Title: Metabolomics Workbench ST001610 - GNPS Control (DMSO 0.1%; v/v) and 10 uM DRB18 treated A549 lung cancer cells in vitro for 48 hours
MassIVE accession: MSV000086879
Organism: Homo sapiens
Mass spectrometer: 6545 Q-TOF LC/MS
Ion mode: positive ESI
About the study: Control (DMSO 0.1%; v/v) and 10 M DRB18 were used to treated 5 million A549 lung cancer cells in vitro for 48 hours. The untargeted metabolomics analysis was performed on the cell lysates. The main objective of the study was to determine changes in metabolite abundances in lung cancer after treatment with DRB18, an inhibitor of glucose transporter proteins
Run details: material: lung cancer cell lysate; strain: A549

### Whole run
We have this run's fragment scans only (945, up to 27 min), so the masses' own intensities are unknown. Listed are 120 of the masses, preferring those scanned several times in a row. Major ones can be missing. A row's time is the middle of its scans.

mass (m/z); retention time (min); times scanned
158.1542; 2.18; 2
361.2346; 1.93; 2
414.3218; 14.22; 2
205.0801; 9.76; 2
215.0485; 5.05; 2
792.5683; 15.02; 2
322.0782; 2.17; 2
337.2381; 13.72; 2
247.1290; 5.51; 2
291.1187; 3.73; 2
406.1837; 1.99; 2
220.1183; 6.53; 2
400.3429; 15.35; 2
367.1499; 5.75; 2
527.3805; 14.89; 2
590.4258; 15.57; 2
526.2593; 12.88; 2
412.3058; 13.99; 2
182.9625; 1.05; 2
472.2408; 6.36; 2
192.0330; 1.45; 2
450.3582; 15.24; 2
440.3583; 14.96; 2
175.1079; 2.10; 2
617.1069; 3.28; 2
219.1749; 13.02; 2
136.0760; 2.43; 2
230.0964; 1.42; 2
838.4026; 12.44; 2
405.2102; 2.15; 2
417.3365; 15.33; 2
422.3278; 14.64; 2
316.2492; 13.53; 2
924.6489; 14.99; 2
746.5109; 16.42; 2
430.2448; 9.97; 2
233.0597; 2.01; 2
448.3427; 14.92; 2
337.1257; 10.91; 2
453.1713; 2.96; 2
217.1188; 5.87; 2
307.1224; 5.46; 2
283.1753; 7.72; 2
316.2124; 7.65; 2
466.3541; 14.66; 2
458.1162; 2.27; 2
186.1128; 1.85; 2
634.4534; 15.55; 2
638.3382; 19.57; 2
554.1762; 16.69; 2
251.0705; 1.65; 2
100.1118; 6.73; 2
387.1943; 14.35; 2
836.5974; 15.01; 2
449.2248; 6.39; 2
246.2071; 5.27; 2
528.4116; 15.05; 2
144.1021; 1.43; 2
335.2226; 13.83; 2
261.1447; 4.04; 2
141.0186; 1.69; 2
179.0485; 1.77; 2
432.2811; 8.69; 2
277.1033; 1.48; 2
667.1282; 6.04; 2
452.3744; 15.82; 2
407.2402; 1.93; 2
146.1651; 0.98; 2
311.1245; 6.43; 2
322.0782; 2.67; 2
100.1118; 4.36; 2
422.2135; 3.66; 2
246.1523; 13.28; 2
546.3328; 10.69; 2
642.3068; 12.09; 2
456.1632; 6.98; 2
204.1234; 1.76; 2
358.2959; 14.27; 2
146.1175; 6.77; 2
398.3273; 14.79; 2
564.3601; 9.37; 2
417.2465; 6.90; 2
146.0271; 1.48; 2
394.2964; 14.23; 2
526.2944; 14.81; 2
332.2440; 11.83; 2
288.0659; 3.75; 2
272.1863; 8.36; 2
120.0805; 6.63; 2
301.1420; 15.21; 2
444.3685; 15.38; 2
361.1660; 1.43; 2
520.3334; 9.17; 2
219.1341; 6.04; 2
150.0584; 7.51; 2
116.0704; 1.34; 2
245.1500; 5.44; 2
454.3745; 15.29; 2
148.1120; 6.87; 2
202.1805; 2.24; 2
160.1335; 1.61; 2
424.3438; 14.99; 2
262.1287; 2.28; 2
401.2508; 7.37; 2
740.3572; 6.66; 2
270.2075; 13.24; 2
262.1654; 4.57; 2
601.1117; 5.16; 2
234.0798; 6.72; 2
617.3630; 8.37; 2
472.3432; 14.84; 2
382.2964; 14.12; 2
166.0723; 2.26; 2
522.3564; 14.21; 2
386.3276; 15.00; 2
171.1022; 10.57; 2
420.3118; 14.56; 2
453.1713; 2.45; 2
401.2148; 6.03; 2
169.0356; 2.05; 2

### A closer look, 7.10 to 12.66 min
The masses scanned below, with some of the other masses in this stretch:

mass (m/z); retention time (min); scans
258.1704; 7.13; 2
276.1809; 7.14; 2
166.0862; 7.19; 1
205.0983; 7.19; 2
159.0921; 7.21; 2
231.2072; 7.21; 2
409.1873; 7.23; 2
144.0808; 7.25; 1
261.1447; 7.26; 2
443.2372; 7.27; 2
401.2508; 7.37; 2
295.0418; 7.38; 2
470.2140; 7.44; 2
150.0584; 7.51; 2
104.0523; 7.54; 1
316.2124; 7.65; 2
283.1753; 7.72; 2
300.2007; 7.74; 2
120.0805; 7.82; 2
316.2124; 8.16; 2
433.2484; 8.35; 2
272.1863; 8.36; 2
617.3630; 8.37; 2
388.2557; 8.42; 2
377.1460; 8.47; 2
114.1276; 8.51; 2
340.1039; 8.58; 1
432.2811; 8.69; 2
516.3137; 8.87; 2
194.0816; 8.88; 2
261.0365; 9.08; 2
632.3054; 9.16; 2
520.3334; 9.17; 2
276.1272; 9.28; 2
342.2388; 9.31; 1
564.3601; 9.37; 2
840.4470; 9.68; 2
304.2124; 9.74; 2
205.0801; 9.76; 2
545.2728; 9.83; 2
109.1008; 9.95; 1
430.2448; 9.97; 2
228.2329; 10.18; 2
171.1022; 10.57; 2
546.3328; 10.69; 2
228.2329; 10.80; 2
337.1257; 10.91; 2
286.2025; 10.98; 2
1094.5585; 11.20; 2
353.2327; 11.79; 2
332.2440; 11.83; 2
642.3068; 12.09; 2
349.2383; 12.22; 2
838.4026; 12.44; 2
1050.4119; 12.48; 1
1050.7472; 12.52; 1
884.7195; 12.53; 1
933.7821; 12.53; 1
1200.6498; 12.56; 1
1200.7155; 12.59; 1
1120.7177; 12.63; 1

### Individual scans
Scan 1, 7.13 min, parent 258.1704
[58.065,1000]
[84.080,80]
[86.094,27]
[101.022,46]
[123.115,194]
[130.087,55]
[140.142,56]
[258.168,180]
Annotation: C13H24NO4+; most likely C13H23NO4 as [M+H]+. No structure assigned.
Assigned peaks: m/z 58.065 C3H8N+ | m/z 84.080 C5H10N+ | m/z 101.022 C4H5O3+ | m/z 130.087 C6H12NO2+ | m/z 140.142 C9H18N+ | m/z 258.168 precursor
Ranked candidates for C13H23NO4 [M+H]+: 4-oxo-4-(2,2,6,6-tetramethylpiperidin-4-yl)oxybutanoic acid, CC1(C)CC(OC(=O)CCC(=O)O)CC(C)(C)N1, p=0.39 | COC(=O)CC(=O)OC1CC(C)(C)NC(C)(C)C1, p=0.07 | other, p=0.54

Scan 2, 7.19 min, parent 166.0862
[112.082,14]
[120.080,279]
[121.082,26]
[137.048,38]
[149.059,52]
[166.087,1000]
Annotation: Ion formula C9H12NO2+; adduct and structure open.
Assigned peaks: m/z 120.080 C8H10N+ | m/z 137.048 C7H7NO2+• | m/z 149.059 C9H9O2+ | m/z 166.087 precursor

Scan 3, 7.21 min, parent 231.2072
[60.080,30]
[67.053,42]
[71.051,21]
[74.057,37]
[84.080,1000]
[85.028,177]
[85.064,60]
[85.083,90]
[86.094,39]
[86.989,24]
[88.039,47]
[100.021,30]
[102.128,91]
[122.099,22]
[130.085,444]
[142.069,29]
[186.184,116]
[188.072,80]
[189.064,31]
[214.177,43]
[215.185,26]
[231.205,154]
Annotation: C12H27N2O2+; most likely C12H26N2O2 as [M+H]+. No structure assigned. Class: Carboxylic acids and derivatives.
Assigned peaks: m/z 84.080 C5H10N+ | m/z 85.028 C4H5O2+ | m/z 85.064 C5H9O+ | m/z 88.039 C3H6NO2+ | m/z 102.128 C6H16N+ | m/z 130.085 C6H12NO2+ | m/z 186.184 C11H24NO+ | m/z 231.205 precursor
Ranked candidates for C12H26N2O2 [M+H]+: 2-amino-6-(dipropylamino)hexanoic acid, CCCN(CCC)CCCCC(N)C(=O)O, p=0.21 | 2-amino-6-(hexylamino)hexanoic acid, CCCCCCNCCCCC(N)C(=O)O, p=0.19 | other, p=0.60

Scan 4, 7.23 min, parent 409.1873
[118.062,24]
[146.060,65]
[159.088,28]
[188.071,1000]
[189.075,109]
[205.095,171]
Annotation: Ion formula C22H25N4O4+; adduct and structure open. Class: Indoles and derivatives.
Assigned peaks: m/z 146.060 C9H8NO+ | m/z 188.071 C11H10NO2+ | m/z 205.095 C11H13N2O2+

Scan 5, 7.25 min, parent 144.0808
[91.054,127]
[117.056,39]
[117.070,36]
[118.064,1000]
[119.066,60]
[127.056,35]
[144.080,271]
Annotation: Ion formula probably C10H10N+. May be an in-source fragment.
Assigned peaks: m/z 91.054 C7H7+ | m/z 118.064 C8H8N+ | m/z 144.080 precursor

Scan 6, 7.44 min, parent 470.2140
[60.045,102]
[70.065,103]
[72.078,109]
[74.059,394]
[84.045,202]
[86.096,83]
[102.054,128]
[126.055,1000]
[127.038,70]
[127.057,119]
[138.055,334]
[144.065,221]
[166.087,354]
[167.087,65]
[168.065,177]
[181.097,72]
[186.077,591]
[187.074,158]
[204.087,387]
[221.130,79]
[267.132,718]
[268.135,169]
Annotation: C21H32N3O9+; most likely C21H31N3O9 as [M+H]+. No structure assigned.
Assigned peaks: m/z 60.045 C2H6NO+ | m/z 70.065 C4H8N+ | m/z 74.059 C3H8NO+ | m/z 84.045 C4H6NO+ | m/z 86.096 C5H12N+ | m/z 126.055 C6H8NO2+ | m/z 127.038 C6H7O3+ | m/z 138.055 C7H8NO2+ | m/z 144.065 C6H10NO3+ | m/z 168.065 C8H10NO3+ | m/z 181.097 C9H13N2O2+ | m/z 186.077 C8H12NO4+ | m/z 187.074 C12H11O2+ | m/z 204.087 C8H14NO5+ | m/z 267.132 C13H19N2O4+
Ranked candidates for C21H31N3O9 [M+H]+: CC(=O)NC1C(OC(C)C(N)C(=O)NC(Cc2ccccc2)C(=O)O)OC(CO)C(O)C1O (in silico), p=0.22 | other, p=0.78

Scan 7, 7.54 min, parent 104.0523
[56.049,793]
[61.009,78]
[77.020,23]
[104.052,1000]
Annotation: C4H10NS+; most likely C4H9NS as [M+H]+. No structure assigned. This scan alone may not settle the call.
Assigned peaks: m/z 56.049 C3H6N+ | m/z 104.052 precursor
Ranked candidates for C4H9NS [M+H]+: CSCCC=N (in silico), p=0.15 | 1-(methylsulfanylmethyl)aziridine, CSCN1CC1, p=0.09 | N-(methylsulfanylmethyl)ethenamine, C=CNCSC, p=0.05 | other, p=0.71

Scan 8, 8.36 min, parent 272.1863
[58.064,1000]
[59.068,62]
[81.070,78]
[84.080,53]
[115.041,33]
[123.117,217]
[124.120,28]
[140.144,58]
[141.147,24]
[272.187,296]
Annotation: C14H26NO4+; most likely C14H25NO4 as [M+H]+. No structure assigned.
Assigned peaks: m/z 58.064 C3H8N+ | m/z 81.070 C6H9+ | m/z 84.080 C5H10N+ | m/z 123.117 C9H15+ | m/z 140.144 C9H18N+ | m/z 272.187 precursor
Ranked candidates for C14H25NO4 [M+H]+: COC(=O)CCC(=O)OC1CC(C)(C)NC(C)(C)C1, p=0.25 | CC1(C)CC(OC(=O)CCCC(=O)O)CC(C)(C)N1, p=0.23 | CC(CC(=O)OC1CC(C)(C)NC(C)(C)C1)C(=O)O, p=0.04 | other, p=0.48

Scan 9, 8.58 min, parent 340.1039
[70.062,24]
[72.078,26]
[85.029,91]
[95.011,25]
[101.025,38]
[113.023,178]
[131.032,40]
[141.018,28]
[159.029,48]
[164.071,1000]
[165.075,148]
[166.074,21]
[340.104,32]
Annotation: C15H18NO8+; most likely C15H17NO8 as [M+H]+. No structure assigned.
Assigned peaks: m/z 85.029 C4H5O2+ | m/z 113.023 C5H5O3+ | m/z 159.029 C6H7O5+ | m/z 164.071 C9H10NO2+ | m/z 340.104 precursor
Ranked candidates for C15H17NO8 [M+H]+: O=C1CCc2cc(OC3OC(C(=O)O)C(O)C(O)C3O)ccc2N1, p=0.29 | C=CC(=O)Nc1ccc(OC2OC(C(=O)O)C(O)C(O)C2O)cc1, p=0.04 | 5-Hydroxy-6-methoxyindole glucuronide, COc1cc2[nH]ccc2cc1OC1OC(C(=O)O)C(O)C(O)C1O, p=0.04 | other, p=0.63

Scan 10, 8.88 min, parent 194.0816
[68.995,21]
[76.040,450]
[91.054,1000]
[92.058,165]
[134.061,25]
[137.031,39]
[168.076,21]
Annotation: [M+H]+ of C10H11NO3: Phenylacetylglycine, O=C(O)CNC(=O)Cc1ccccc1. Class: Carboxylic acids and derivatives.
Assigned peaks: m/z 76.040 C2H6NO2+ | m/z 91.054 C7H7+ benzyl/tropylium
Ranked candidates for C10H11NO3 [M+H]+: Phenylacetylglycine, O=C(O)CNC(=O)Cc1ccccc1, p=0.91 | other, p=0.09

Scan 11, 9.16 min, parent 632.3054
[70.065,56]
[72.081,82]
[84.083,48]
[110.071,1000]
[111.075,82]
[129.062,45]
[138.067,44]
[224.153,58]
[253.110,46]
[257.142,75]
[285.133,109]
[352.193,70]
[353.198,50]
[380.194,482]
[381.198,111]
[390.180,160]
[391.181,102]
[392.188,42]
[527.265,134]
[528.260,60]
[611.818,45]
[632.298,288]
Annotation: C29H42N7O9+; most likely C29H41N7O9 as [M+H]+. No structure assigned.
Assigned peaks: m/z 70.065 C4H8N+ | m/z 72.081 C4H10N+ | m/z 110.071 C5H8N3+ | m/z 138.067 C6H8N3O+ | m/z 352.193 C11H26N7O6+ | m/z 390.180 C23H24N3O3+ | m/z 392.188 C13H26N7O7+ | m/z 632.298 precursor

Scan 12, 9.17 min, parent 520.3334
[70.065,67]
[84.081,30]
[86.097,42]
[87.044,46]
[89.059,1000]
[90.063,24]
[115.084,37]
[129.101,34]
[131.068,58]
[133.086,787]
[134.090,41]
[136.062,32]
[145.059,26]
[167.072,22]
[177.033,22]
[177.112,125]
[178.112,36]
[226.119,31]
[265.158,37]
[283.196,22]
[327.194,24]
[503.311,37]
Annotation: Ion formula C22H50NO12+; adduct and structure open.
Assigned peaks: m/z 87.044 C4H7O2+ | m/z 89.059 C4H9O2+ | m/z 133.086 C6H13O3+ | m/z 177.112 C8H17O4+

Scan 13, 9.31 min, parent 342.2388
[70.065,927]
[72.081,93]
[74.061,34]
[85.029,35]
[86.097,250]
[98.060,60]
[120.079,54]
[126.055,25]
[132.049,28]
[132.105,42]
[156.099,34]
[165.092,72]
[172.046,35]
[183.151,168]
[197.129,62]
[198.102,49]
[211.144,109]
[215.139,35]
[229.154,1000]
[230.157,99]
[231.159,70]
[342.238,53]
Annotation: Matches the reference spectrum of diprotin A. Formula C17H31N3O4, ion [M+H]+, structure CCC(C)C(N)C(=O)N1CCCC1C(=O)NC(C(=O)O)C(C)CC. No standard was run, so an isomer is possible.
Assigned peaks: m/z 70.065 C4H8N+ | m/z 72.081 C4H10N+ | m/z 86.097 C5H12N+ | m/z 98.060 C5H8NO+ | m/z 126.055 C6H8NO2+ | m/z 211.144 C11H19N2O2+ | m/z 229.154 C11H21N2O3+ | m/z 342.238 precursor

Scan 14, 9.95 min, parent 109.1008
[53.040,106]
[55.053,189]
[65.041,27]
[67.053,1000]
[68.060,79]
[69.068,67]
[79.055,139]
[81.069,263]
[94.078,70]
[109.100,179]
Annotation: Ion formula C8H13+; adduct and structure open.
Assigned peaks: m/z 55.053 C4H7+ | m/z 67.053 C5H7+ | m/z 81.069 C6H9+ | m/z 109.100 precursor

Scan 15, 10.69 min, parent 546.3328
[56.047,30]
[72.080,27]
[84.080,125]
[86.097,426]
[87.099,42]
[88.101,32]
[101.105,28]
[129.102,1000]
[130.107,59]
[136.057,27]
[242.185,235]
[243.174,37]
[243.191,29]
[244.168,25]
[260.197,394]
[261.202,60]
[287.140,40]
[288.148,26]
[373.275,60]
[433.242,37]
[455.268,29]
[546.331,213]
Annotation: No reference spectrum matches. No confident formula. Fragments with one fitting formula: 129.102 C6H13N2O+, 86.097 C5H12N+, 84.080 C5H10N+. Possible markers: 86.097 (leucine or isoleucine immonium).

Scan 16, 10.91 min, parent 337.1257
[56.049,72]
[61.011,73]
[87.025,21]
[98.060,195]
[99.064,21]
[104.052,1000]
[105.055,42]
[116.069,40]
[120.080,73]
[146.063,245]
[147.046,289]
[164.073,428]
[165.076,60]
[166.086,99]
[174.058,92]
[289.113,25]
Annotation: C13H25N2O4S2+; most likely C13H24N2O4S2 as [M+H]+. No structure assigned.
Assigned peaks: m/z 56.049 C3H6N+ | m/z 61.011 C2H5S+ | m/z 98.060 C5H8NO+ | m/z 104.052 C4H10NS+ | m/z 120.080 C8H10N+ | m/z 146.063 C6H12NOS+ | m/z 147.046 C6H11O2S+ | m/z 164.073 C6H14NO2S+ | m/z 166.086 C9H12NO2+ | m/z 174.058 C7H12NO2S+
Ranked candidates for C13H24N2O4S2 [M+H]+: COC(=O)C(CCSC)NC(=O)C(CCSC)NC(C)=O (in silico), p=0.20 | other, p=0.80

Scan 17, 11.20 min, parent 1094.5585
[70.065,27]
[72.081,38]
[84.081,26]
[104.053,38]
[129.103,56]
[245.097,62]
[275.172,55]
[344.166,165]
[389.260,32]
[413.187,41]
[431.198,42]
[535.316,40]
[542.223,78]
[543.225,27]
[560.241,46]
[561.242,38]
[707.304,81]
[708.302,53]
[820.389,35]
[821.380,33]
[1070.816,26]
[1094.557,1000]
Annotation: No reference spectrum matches. No confident formula. Fragments with one fitting formula: 129.103 C6H13N2O+, 84.081 C5H10N+, 72.081 C4H10N+, 70.065 C4H8N+. Possible markers: 84.081 (lysine or pipecolate immonium), 70.065 (proline immonium).

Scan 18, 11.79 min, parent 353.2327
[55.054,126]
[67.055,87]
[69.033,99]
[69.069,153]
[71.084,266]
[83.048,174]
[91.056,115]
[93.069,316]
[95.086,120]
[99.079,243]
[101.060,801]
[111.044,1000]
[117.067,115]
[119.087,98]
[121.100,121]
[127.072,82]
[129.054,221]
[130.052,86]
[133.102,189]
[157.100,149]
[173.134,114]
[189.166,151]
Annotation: Ion formula C20H33O5+; adduct and structure open.
Assigned peaks: m/z 55.054 C4H7+ | m/z 67.055 C5H7+ | m/z 69.033 C4H5O+ | m/z 69.069 C5H9+ | m/z 93.069 C7H9+ | m/z 95.086 C7H11+ | m/z 101.060 C5H9O2+ | m/z 111.044 C6H7O2+ | m/z 129.054 C6H9O3+ | m/z 133.102 C10H13+ | m/z 157.100 C12H13+

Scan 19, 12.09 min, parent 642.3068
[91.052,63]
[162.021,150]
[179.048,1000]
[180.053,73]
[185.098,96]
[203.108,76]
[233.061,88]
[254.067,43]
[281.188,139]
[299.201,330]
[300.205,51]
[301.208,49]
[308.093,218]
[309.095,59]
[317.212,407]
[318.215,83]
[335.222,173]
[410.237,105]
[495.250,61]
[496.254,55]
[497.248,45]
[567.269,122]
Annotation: C30H48N3O10S+; most likely C30H47N3O10S as [M+H]+. No structure assigned.
Assigned peaks: m/z 162.021 C5H8NO3S+ | m/z 233.061 C4H13N2O9+ | m/z 281.188 C12H29N2O3S+ | m/z 308.093 C15H18NO4S+ | m/z 335.222 C20H31O4+ | m/z 567.269 C28H43N2O8S+
Ranked candidates for C30H47N3O10S [M+H]+: prostaglandin A2-S-(R)-glutathione, CCCCCC(O)C=CC1C(SCC(NC(=O)CCC(N)C(=O)O)C(=O)NCC(=O)O)CC(=O)C1CC=CCCCC(=O)O, p=0.14 | prostaglandin J2-S-(S)-glutathione, CCCCCC(O)C=CC1C(=O)CC(SCC(NC(=O)CCC(N)C(=O)O)C(=O)NCC(=O)O)C1CC=CCCCC(=O)O, p=0.10 | CCCCCC(=O)CC(SCC(NC(=O)CCC(N)C(=O)O)C(=O)NCC(=O)O)C1C(=O)CCC1CC=CCCCC(=O)O (in silico), p=0.03 | other, p=0.73

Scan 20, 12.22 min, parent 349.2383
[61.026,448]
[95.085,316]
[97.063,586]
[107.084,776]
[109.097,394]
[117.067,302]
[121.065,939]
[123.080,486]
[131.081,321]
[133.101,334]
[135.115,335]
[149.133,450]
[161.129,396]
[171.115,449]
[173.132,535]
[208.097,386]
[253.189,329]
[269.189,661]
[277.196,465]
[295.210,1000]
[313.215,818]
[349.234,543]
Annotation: C21H33O4+; most likely C21H32O4 as [M+H]+. No structure assigned. Some main peaks are unassigned, so the spectrum may be mixed.

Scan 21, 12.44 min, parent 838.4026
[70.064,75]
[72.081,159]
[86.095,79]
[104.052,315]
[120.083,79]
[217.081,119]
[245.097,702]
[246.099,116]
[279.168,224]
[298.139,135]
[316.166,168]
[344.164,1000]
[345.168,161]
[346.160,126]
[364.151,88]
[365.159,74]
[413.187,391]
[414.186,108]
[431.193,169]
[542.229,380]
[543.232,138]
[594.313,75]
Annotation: Ion formula probably C38H60N7O12S+.
Assigned peaks: m/z 70.064 C4H8N+ | m/z 72.081 C4H10N+ | m/z 104.052 C4H10NS+ | m/z 120.083 C5H14NS+ | m/z 217.081 C8H13N2O5+ | m/z 245.097 C6H17N2O8+

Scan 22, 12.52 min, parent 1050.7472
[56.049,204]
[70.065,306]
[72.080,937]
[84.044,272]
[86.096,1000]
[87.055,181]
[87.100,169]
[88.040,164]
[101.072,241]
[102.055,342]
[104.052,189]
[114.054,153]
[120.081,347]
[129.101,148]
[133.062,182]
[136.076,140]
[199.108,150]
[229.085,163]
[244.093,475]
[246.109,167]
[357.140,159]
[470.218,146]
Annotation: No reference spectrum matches. No confident formula. Fragments with one fitting formula: 136.076 C8H10NO+, 120.081 C8H10N+, 114.054 C5H8NO2+, 102.055 C4H8NO2+, 88.040 C3H6NO2+, 87.055 C3H7N2O+, 86.096 C5H12N+, 84.044 C4H6NO+, 72.080 C4H10N+, 70.065 C4H8N+, 56.049 C3H6N+. Possible markers: 120.081 (phenylalanine immonium), 86.096 (leucine or isoleucine immonium), 84.044 (glutamate or glutamine fragment).

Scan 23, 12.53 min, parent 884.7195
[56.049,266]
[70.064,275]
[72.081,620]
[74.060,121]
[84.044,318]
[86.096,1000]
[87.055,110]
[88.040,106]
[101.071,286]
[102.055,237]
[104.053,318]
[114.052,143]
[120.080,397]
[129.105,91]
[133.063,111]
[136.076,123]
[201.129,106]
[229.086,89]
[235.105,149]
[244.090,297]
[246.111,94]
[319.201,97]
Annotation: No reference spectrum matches. No confident formula. Fragments with one fitting formula: 136.076 C8H10NO+, 120.080 C8H10N+, 102.055 C4H8NO2+, 101.071 C4H9N2O+, 88.040 C3H6NO2+, 87.055 C3H7N2O+, 86.096 C5H12N+, 84.044 C4H6NO+, 74.060 C3H8NO+, 72.081 C4H10N+, 70.064 C4H8N+, 56.049 C3H6N+. Possible markers: 120.080 (phenylalanine immonium), 86.096 (leucine or isoleucine immonium), 84.044 (glutamate or glutamine fragment).

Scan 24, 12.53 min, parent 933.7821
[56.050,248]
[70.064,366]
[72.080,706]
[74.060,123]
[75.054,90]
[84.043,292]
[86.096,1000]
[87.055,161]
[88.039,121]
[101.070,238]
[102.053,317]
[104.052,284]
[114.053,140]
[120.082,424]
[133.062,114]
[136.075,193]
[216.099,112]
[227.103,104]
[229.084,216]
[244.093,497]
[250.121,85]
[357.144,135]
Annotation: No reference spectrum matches. No confident formula. Fragments with one fitting formula: 101.070 C4H9N2O+, 88.039 C3H6NO2+, 87.055 C3H7N2O+, 86.096 C5H12N+, 84.043 C4H6NO+, 74.060 C3H8NO+, 72.080 C4H10N+, 70.064 C4H8N+, 56.050 C3H6N+. Possible markers: 86.096 (leucine or isoleucine immonium), 84.043 (glutamate or glutamine fragment), 70.064 (proline immonium).

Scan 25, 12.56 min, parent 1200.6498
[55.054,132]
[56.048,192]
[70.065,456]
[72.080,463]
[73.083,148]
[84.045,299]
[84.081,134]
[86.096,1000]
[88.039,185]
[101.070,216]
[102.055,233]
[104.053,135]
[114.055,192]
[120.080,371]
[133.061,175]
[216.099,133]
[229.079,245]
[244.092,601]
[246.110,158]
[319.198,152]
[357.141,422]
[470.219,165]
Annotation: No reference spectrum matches. No confident formula. Fragments with one fitting formula: 120.080 C8H10N+, 114.055 C5H8NO2+, 102.055 C4H8NO2+, 101.070 C4H9N2O+, 88.039 C3H6NO2+, 86.096 C5H12N+, 84.081 C5H10N+, 84.045 C4H6NO+, 72.080 C4H10N+, 70.065 C4H8N+, 55.054 C4H7+. Possible markers: 120.080 (phenylalanine immonium), 86.096 (leucine or isoleucine immonium), 84.045 (glutamate or glutamine fragment).

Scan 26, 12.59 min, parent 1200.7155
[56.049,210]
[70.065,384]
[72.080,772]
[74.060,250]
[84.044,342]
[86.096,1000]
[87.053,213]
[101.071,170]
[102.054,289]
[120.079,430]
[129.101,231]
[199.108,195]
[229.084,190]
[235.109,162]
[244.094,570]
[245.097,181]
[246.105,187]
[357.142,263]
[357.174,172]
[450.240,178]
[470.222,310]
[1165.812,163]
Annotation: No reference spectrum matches. No confident formula. Fragments with one fitting formula: 102.054 C4H8NO2+, 101.071 C4H9N2O+, 86.096 C5H12N+, 84.044 C4H6NO+, 74.060 C3H8NO+, 72.080 C4H10N+, 70.065 C4H8N+, 56.049 C3H6N+. Possible markers: 86.096 (leucine or isoleucine immonium), 84.044 (glutamate or glutamine fragment), 70.065 (proline immonium).

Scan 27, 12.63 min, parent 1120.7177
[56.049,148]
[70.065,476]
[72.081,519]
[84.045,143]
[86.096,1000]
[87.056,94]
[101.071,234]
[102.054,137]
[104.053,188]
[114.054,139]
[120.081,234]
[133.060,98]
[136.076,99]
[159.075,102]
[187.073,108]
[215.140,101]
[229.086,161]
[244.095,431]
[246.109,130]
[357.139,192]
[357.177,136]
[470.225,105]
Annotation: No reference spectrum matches. No confident formula. Fragments with one fitting formula: 159.075 C6H11N2O3+, 136.076 C8H10NO+, 120.081 C8H10N+, 102.054 C4H8NO2+, 101.071 C4H9N2O+, 87.056 C3H7N2O+, 86.096 C5H12N+, 84.045 C4H6NO+, 72.081 C4H10N+, 70.065 C4H8N+, 56.049 C3H6N+. Possible markers: 120.081 (phenylalanine immonium), 86.096 (leucine or isoleucine immonium), 70.065 (proline immonium).

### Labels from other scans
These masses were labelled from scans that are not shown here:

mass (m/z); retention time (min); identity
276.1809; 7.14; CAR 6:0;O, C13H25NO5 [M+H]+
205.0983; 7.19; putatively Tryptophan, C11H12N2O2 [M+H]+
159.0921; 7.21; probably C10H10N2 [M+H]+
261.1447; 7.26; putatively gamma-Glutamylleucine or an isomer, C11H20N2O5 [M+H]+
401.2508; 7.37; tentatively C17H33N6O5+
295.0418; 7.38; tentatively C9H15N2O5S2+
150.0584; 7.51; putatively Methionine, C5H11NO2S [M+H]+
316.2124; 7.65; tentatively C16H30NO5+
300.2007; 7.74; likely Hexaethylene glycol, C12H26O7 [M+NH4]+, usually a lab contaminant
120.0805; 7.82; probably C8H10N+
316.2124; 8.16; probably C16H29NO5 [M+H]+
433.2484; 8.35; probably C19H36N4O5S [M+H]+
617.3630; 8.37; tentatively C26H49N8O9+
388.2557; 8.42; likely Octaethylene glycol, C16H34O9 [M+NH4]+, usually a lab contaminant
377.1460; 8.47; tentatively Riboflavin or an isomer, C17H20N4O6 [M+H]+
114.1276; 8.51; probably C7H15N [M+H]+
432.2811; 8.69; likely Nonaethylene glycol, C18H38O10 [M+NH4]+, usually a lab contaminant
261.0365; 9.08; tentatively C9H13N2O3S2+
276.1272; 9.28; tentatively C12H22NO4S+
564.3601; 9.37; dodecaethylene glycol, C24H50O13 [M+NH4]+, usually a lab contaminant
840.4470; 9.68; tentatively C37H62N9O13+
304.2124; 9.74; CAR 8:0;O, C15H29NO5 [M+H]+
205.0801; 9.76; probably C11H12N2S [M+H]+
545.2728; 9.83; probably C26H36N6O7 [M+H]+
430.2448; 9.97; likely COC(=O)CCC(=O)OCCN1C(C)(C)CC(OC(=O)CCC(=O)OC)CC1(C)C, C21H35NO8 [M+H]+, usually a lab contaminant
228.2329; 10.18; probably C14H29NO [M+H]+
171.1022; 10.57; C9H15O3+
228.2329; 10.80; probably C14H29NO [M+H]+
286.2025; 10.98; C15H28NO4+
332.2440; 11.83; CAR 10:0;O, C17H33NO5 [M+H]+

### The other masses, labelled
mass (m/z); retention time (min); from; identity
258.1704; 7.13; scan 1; probably C13H23NO4 [M+H]+
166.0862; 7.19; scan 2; C9H12NO2+
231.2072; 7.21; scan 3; probably C12H26N2O2 [M+H]+
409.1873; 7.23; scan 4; C22H25N4O4+
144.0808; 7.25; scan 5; tentatively C10H10N+
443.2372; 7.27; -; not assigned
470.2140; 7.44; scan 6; probably C21H31N3O9 [M+H]+
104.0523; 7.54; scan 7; probably C4H9NS [M+H]+
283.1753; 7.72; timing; probably [M+H]+ of the molecule that gives 300.2007 (likely Hexaethylene glycol), usually a lab contaminant
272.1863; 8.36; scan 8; probably C14H25NO4 [M+H]+
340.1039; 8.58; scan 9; probably C15H17NO8 [M+H]+
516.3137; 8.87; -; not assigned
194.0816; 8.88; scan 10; Phenylacetylglycine, C10H11NO3 [M+H]+
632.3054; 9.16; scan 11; probably C29H41N7O9 [M+H]+
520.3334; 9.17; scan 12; C22H50NO12+
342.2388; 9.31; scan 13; putatively diprotin A or an isomer, C17H31N3O4 [M+H]+
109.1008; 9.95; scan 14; C8H13+
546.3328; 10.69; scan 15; not assigned
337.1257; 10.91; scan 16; probably C13H24N2O4S2 [M+H]+
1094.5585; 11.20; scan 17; not assigned
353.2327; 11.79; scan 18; C20H33O5+
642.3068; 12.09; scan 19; probably C30H47N3O10S [M+H]+
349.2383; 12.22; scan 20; probably C21H32O4 [M+H]+ (the spectrum may be mixed)
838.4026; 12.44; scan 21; tentatively C38H60N7O12S+
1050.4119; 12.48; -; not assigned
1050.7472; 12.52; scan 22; not assigned
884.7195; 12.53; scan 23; not assigned
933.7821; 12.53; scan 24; not assigned
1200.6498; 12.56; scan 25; not assigned
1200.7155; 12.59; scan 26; not assigned
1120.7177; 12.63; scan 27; not assigned

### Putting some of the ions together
- At 7.74 min, 2 masses probably come from one molecule, likely Hexaethylene glycol (C12H26O7), usually a lab contaminant: 300.2007 [M+NH4]+ and 283.1753 [M+H]+.